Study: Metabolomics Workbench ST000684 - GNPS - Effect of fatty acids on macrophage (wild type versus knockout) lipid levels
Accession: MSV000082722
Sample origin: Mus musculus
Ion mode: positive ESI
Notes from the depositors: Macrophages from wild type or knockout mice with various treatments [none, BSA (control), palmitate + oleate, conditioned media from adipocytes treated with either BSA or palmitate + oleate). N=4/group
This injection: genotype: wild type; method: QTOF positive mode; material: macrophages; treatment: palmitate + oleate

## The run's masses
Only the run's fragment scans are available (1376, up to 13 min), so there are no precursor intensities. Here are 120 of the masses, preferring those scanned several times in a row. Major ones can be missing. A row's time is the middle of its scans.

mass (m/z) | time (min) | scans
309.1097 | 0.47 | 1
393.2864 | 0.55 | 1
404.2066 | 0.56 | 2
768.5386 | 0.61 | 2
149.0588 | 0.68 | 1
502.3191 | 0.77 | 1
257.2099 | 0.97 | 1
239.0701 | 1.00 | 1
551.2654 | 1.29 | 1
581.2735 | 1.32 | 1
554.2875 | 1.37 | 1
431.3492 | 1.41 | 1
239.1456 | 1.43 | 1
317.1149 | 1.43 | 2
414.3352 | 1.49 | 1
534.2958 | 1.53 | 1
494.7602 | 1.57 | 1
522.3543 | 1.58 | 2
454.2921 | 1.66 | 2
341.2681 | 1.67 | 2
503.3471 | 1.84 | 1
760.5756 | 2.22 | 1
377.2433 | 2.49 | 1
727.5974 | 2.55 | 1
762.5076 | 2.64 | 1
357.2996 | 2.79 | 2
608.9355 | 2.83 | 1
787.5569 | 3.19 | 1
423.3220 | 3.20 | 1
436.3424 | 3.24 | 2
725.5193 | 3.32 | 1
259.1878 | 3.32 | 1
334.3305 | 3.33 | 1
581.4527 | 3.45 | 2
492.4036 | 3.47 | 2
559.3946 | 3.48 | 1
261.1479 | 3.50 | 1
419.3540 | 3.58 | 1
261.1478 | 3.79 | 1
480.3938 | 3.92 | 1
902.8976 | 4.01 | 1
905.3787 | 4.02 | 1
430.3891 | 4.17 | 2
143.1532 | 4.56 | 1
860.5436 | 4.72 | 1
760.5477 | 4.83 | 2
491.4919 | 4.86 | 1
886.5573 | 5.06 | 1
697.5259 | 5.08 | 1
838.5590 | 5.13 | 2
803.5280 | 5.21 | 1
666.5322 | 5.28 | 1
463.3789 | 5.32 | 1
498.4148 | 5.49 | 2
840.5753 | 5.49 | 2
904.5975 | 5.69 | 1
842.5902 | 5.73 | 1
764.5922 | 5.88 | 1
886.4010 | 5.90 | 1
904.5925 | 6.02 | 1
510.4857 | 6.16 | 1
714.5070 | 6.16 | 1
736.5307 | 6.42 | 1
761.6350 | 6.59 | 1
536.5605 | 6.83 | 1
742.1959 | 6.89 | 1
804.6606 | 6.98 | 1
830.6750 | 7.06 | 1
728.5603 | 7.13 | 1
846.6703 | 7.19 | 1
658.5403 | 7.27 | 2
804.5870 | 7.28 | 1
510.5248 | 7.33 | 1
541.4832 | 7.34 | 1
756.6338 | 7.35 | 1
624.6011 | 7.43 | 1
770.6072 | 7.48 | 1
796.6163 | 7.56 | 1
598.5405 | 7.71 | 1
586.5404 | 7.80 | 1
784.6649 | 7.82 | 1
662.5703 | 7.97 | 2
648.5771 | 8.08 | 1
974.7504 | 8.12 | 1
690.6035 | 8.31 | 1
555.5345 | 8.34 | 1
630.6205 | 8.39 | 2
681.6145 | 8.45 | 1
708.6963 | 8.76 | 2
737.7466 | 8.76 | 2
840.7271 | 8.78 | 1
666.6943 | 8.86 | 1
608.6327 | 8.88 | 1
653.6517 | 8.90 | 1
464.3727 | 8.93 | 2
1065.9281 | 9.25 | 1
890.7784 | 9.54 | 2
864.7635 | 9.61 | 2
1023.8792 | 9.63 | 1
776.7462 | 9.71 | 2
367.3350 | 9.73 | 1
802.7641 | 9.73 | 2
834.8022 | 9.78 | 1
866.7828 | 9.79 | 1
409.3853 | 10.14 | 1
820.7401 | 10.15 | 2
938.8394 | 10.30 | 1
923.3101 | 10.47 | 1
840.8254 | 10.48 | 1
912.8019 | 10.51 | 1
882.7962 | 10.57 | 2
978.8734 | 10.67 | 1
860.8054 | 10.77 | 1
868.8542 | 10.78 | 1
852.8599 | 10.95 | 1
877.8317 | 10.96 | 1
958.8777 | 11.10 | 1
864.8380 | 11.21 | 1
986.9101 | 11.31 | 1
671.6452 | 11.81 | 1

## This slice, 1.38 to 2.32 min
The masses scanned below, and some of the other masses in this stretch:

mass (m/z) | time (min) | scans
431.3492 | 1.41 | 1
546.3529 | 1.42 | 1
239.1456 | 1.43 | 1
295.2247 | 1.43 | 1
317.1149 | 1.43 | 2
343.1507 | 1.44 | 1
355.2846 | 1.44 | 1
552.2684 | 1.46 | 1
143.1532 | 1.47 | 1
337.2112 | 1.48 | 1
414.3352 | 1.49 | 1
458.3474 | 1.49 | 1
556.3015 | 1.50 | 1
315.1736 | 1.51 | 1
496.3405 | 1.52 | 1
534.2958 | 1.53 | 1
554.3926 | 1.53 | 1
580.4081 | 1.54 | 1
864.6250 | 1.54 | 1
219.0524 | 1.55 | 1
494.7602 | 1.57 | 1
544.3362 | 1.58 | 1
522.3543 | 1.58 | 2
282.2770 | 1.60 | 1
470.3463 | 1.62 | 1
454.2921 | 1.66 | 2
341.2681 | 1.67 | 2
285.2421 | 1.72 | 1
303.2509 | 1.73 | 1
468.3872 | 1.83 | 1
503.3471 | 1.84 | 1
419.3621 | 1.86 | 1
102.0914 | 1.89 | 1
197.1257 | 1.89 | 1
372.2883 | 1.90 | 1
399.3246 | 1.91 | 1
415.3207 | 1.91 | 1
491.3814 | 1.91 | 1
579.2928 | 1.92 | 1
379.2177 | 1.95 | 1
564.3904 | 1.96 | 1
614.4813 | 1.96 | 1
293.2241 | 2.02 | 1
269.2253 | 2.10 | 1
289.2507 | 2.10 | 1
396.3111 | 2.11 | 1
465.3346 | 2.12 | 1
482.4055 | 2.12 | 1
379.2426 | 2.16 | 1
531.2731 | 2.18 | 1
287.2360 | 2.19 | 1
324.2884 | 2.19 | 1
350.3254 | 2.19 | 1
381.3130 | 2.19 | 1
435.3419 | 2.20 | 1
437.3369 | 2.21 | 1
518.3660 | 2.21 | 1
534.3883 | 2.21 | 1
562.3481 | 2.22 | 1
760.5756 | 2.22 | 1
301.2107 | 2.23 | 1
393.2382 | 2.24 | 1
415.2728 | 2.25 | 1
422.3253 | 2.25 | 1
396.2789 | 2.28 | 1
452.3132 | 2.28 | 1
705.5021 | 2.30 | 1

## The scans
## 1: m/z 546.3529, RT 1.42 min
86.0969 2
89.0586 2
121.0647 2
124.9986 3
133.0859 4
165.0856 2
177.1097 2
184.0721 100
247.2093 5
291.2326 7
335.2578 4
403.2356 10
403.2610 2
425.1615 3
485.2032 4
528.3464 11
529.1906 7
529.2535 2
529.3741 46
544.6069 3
Ion C28H53NO7P+, likely [M+H]+ of C28H52NO7P; structure open. Confidence 0.86. Likely class: Glycerophospholipids.
Fragment ions:
- 184.0721 C5H15NO4P+
- 291.2326 C19H31O2+
- 528.3464 C28H51NO6P+

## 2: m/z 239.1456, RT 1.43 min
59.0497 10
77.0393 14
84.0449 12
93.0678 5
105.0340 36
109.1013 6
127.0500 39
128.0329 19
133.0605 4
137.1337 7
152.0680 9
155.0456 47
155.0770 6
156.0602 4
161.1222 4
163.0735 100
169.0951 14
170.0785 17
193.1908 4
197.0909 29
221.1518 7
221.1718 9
Low-mass fragments fit 109.1013 C8H13+, 77.0393 C6H5+, 59.0497 C3H7O+.

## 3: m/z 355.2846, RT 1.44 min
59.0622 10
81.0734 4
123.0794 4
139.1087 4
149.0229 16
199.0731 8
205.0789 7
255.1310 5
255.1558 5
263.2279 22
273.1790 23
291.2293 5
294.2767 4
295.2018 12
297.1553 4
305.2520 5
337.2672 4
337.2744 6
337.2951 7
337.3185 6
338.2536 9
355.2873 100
Precursor loses H2O to 337.2744.

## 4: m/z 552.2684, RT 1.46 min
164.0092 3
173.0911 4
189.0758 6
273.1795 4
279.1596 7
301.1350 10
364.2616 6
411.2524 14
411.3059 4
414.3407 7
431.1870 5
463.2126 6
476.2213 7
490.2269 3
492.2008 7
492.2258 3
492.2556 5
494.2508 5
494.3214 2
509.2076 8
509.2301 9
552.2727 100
Low-mass fragments fit 173.0911 C7H13N2O3+.

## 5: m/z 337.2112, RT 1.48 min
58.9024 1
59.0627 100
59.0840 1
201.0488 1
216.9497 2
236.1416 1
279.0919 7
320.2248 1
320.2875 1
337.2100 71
Ion formula probably C18H29N2O4+. This ion alone may not settle the call. Much of the strong signal is not assigned to this ion.

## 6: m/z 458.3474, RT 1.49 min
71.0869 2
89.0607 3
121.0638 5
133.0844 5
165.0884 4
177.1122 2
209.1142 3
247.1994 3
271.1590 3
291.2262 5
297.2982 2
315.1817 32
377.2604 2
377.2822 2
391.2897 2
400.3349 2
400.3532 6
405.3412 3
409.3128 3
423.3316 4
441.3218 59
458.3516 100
Precursor loses NH3 to 441.3218.

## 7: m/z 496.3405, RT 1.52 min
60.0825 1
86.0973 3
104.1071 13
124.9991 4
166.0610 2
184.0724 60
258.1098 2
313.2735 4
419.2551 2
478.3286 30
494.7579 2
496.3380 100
[M+H]+ of LPC 16:0, C24H50NO7P (rule-based lipid annotation).
Fragment ions:
- 86.0973 C5H12N+
- 104.1071 C5H14NO+
- 124.9991 C2H6O4P+
- 184.0724 C5H15NO4P+
- 313.2735 C19H37O3+
- 478.3286 C24H49NO6P+
- 496.3380 C24H51NO7P+ (precursor)

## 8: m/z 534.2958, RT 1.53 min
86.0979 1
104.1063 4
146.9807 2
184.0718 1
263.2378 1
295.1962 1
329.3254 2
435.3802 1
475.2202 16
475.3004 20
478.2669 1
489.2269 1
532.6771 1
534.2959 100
Comes out with scan 7, and together they fit one molecule, C24H50NO7P, as [M+H]+ there and [M+K]+ here. That would make the ion C24H50KNO7P+.
Fragment ions:
- 104.1063 C5H14NO+
- 263.2378 C18H31O+
- 475.2202 C21H41KO7P+
- 478.2669 C21H46KNO6P+
- 534.2959 C24H50KNO7P+ (precursor)

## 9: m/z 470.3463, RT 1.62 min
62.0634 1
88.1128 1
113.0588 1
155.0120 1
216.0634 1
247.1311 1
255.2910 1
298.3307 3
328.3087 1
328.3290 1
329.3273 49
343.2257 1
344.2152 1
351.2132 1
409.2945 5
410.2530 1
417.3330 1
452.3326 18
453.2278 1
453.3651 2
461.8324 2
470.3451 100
Ion formula probably C26H48NO6+. This scan alone may not settle the call. Confidence 0.63.
Fragment ions:
- 409.2945 C24H41O5+
- 470.3451 C26H48NO6+ (precursor)

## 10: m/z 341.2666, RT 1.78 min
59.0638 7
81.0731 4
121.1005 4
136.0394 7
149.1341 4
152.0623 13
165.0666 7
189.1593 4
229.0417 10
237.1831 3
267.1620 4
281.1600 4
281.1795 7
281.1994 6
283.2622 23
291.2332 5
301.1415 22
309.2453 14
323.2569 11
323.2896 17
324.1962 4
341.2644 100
Ion formula probably C18H38NaO4+. This ion alone may not settle the call.

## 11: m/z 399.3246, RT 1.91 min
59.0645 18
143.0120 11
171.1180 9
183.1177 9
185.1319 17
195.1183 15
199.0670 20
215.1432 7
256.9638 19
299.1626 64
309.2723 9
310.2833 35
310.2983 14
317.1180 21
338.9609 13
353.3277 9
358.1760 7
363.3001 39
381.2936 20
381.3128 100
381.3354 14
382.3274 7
Ion formula probably C27H43O2+.

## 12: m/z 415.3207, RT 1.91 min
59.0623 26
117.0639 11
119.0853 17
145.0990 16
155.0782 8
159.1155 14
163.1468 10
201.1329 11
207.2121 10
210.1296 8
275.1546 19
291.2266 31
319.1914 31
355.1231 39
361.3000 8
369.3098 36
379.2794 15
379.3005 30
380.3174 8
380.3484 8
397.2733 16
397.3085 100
Precursor loses H2O to 397.3085, 2 H2O to 379.3005. Low-mass fragments fit 119.0853 C9H11+.

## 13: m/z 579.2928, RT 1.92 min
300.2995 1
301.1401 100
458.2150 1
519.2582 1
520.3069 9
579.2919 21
Ion formula probably C32H44NaO8+. Confidence 0.67.
Fragment ions:
- 301.1401 C16H22NaO4+
- 579.2919 C32H44NaO8+ (precursor)

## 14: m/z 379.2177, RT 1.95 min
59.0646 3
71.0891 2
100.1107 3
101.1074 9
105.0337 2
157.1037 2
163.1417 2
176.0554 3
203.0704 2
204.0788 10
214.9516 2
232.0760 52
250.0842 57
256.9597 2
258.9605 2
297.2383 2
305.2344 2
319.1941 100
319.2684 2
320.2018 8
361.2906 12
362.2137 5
Precursor loses C2H4O2 to 319.1941. Low-mass fragments fit 101.1074 C5H13N2+.

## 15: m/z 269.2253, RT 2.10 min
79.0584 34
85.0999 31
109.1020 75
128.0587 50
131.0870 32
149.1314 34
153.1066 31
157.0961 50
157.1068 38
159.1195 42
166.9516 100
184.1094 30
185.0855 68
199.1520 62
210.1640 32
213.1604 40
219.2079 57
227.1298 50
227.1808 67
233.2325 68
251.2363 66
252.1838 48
Low-mass fragments fit 149.1314 C11H17+, 109.1020 C8H13+, 85.0999 C6H13+.

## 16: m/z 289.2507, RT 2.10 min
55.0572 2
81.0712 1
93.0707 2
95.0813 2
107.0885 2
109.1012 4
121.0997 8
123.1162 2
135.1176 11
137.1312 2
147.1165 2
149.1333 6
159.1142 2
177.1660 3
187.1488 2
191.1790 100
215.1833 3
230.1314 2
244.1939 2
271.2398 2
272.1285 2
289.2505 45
Ion formula probably C20H33O+. This scan alone may not settle the call. Confidence 0.68.
Fragment ions:
- 191.1790 C14H23+
- 289.2505 C20H33O+ (precursor)

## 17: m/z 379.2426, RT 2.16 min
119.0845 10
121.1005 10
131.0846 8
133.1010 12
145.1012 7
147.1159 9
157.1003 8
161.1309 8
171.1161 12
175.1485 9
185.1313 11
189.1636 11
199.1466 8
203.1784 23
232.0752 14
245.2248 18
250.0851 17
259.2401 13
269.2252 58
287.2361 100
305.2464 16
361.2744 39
Low-mass fragments fit 171.1161 C13H15+, 157.1003 C12H13+, 147.1159 C11H15+, 145.1012 C11H13+, 133.1010 C10H13+, 131.0846 C10H11+, 121.1005 C9H13+, 119.0845 C9H11+.

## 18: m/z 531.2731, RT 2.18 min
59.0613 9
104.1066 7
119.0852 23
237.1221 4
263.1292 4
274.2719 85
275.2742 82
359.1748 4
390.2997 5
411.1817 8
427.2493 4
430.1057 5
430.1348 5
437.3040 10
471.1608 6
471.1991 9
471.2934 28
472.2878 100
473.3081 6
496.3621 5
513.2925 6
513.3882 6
Low-mass fragments fit 119.0852 C9H11+, 104.1066 C5H14NO+, 59.0613 C2H7N2+. Tentative formulas, best first: C25H43N2O8S+, score 0.11.

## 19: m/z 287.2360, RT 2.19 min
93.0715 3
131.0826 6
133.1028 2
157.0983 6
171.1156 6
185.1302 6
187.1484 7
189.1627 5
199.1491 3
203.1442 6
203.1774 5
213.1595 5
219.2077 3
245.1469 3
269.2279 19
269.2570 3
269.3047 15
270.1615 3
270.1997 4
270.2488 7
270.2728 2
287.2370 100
Composition C20H31O+; not identified further. This scan alone may not settle the call.

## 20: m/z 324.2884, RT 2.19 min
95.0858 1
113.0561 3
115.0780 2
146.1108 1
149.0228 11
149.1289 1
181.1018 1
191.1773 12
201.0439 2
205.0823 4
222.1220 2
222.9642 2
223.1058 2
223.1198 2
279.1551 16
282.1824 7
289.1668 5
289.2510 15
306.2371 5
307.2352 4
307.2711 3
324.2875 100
Ion formula probably C20H38NO2+. This scan alone may not settle the call.

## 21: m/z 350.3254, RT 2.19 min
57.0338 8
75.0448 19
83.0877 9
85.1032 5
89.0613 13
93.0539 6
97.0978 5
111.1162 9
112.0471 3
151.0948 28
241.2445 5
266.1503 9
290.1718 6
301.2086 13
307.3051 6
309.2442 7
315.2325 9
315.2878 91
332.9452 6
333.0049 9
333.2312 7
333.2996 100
Ion C19H44NO4+, likely [M+NH4]+ of C19H40O4; structure open. Confidence 0.85. Likely class: Organooxygen compounds. This scan alone may not settle the call.
Fragment ions:
- 57.0338 C3H5O+
- 75.0448 C3H7O2+
- 93.0539 C3H9O3+
- 111.1162 C8H15+
- 315.2878 C19H39O3+
- 333.2996 C19H41O4+
Chance of each structure for C19H40O4 [M+NH4]+:
- 2-[2-(2-tridecoxyethoxy)ethoxy]ethanol, CCCCCCCCCCCCCOCCOCCOCCO 0.41
- none of these 0.59

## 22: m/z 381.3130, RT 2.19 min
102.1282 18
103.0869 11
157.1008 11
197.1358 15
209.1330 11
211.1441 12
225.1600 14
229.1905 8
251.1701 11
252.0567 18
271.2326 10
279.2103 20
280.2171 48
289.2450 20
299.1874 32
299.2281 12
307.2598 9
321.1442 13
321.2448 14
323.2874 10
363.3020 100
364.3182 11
Precursor loses H2O to 363.3020. Low-mass fragments fit 157.1008 C12H13+, 103.0869 C4H11N2O+, 102.1282 C6H16N+.

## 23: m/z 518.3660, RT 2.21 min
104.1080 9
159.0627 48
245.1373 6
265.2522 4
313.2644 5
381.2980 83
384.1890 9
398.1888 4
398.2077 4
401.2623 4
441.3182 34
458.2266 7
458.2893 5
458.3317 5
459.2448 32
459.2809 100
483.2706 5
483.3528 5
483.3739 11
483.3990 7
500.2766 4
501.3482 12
Composition C27H52NO8+; not identified further. This scan alone may not settle the call.

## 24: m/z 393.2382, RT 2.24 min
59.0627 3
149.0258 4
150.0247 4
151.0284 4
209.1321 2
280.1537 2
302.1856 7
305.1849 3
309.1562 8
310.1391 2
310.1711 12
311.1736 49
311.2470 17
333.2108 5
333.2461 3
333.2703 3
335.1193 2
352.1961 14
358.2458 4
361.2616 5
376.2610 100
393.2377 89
Ion formula probably C21H38KO4+. This ion alone may not settle the call.

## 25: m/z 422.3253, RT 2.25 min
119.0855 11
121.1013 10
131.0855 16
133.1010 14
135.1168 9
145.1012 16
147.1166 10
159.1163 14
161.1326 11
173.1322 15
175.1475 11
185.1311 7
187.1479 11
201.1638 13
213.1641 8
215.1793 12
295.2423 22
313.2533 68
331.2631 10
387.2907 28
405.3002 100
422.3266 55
Ion C25H44NO4+, likely [M+NH4]+ of C25H40O4; structure open. Confidence 0.99. Likely class: Glycerolipids.
Fragment ions:
- 119.0855 C9H11+
- 121.1013 C9H13+
- 131.0855 C10H11+
- 133.1010 C10H13+
- 135.1168 C10H15+
- 145.1012 C11H13+
- 147.1166 C11H15+
- 159.1163 C12H15+
- 161.1326 C12H17+
- 173.1322 C13H17+
- 175.1475 C13H19+
- 185.1311 C14H17+
- 187.1479 C14H19+
- 201.1638 C15H21+
- 213.1641 C16H21+
- 215.1793 C16H23+
- 295.2423 C22H31+
- 313.2533 C22H33O+
- 331.2631 C22H35O2+
- 387.2907 C25H39O3+
- 405.3002 C25H41O4+
- 422.3266 C25H44NO4+ (precursor)

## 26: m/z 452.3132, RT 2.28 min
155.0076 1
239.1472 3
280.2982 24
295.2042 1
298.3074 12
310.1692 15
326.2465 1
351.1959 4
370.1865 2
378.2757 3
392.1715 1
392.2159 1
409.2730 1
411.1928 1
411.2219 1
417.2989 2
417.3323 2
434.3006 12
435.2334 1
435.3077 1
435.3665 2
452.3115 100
Ion C22H47NO6P+, likely [M+H]+ of C22H46NO6P; structure open. Confidence 0.84. Likely class: Glycerophospholipids.
Fragment ions:
- 280.2982 C19H38N+
- 378.2757 C19H41NO4P+
- 409.2730 C20H42O6P+
- 434.3006 C22H45NO5P+
- 452.3115 C22H47NO6P+ (precursor)

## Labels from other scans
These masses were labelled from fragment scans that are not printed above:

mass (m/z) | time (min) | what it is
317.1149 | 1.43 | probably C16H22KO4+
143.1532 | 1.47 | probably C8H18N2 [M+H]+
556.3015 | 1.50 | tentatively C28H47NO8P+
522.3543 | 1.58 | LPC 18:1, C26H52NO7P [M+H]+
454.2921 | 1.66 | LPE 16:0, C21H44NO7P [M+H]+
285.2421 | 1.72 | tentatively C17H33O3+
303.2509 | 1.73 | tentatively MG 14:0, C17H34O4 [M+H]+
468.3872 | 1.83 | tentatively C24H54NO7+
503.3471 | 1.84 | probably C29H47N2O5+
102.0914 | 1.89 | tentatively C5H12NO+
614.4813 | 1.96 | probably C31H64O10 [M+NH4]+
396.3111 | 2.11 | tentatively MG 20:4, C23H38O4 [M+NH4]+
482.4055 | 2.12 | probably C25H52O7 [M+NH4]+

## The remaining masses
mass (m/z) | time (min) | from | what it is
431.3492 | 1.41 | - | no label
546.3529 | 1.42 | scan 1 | probably C28H52NO7P [M+H]+
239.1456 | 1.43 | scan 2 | no label
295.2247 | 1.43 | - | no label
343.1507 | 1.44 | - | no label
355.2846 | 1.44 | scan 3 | no label
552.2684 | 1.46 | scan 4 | no label
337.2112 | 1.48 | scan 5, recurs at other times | tentatively C18H29N2O4+ (the spectrum may be mixed) (perhaps background, or a peak's tail)
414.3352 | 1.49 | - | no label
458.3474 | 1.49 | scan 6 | no label
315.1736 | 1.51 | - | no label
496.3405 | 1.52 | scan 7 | LPC 16:0, C24H50NO7P [M+H]+
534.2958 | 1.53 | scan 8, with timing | probably [M+K]+ of the molecule that gives 496.3405 (LPC 16:0)
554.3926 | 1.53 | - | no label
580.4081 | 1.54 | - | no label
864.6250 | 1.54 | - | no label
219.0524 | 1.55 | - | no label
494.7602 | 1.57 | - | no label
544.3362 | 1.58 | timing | probably [M+Na]+ of the molecule that gives 522.3543 (LPC 18:1)
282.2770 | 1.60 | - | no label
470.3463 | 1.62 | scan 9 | tentatively C26H48NO6+
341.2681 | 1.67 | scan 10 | tentatively C18H38NaO4+
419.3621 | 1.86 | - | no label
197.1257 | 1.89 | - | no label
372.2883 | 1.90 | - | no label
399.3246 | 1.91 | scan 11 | tentatively C27H43O2+
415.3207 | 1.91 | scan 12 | no label
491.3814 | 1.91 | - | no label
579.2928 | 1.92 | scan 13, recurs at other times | tentatively C32H44NaO8+ (perhaps background, or a peak's tail)
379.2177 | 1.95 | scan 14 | no label
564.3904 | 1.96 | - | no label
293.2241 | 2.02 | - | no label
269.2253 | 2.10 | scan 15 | no label
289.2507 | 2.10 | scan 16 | tentatively C20H33O+
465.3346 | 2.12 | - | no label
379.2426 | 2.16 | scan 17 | no label
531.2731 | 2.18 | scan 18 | no label
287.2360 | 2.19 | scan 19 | probably C20H31O+
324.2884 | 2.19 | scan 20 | tentatively C20H38NO2+
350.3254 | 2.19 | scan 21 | probably C19H40O4 [M+NH4]+
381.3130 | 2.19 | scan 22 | no label
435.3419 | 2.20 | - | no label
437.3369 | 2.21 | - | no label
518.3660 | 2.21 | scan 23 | probably C27H52NO8+
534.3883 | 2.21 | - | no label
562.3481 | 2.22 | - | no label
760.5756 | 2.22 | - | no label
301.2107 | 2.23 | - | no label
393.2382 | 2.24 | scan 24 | tentatively C21H38KO4+
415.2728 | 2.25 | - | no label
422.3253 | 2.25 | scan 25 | probably C25H40O4 [M+NH4]+
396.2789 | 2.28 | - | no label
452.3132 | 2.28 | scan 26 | probably C22H46NO6P [M+H]+
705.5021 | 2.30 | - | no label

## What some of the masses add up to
- At 1.52 min, 2 masses probably come from one molecule, LPC 16:0 (C24H50NO7P): 496.3405 [M+H]+ and 534.2958 [M+K]+.
- At 1.58 min, 2 masses probably come from one molecule, LPC 18:1 (C26H52NO7P): 522.3543 [M+H]+ and 544.3362 [M+Na]+.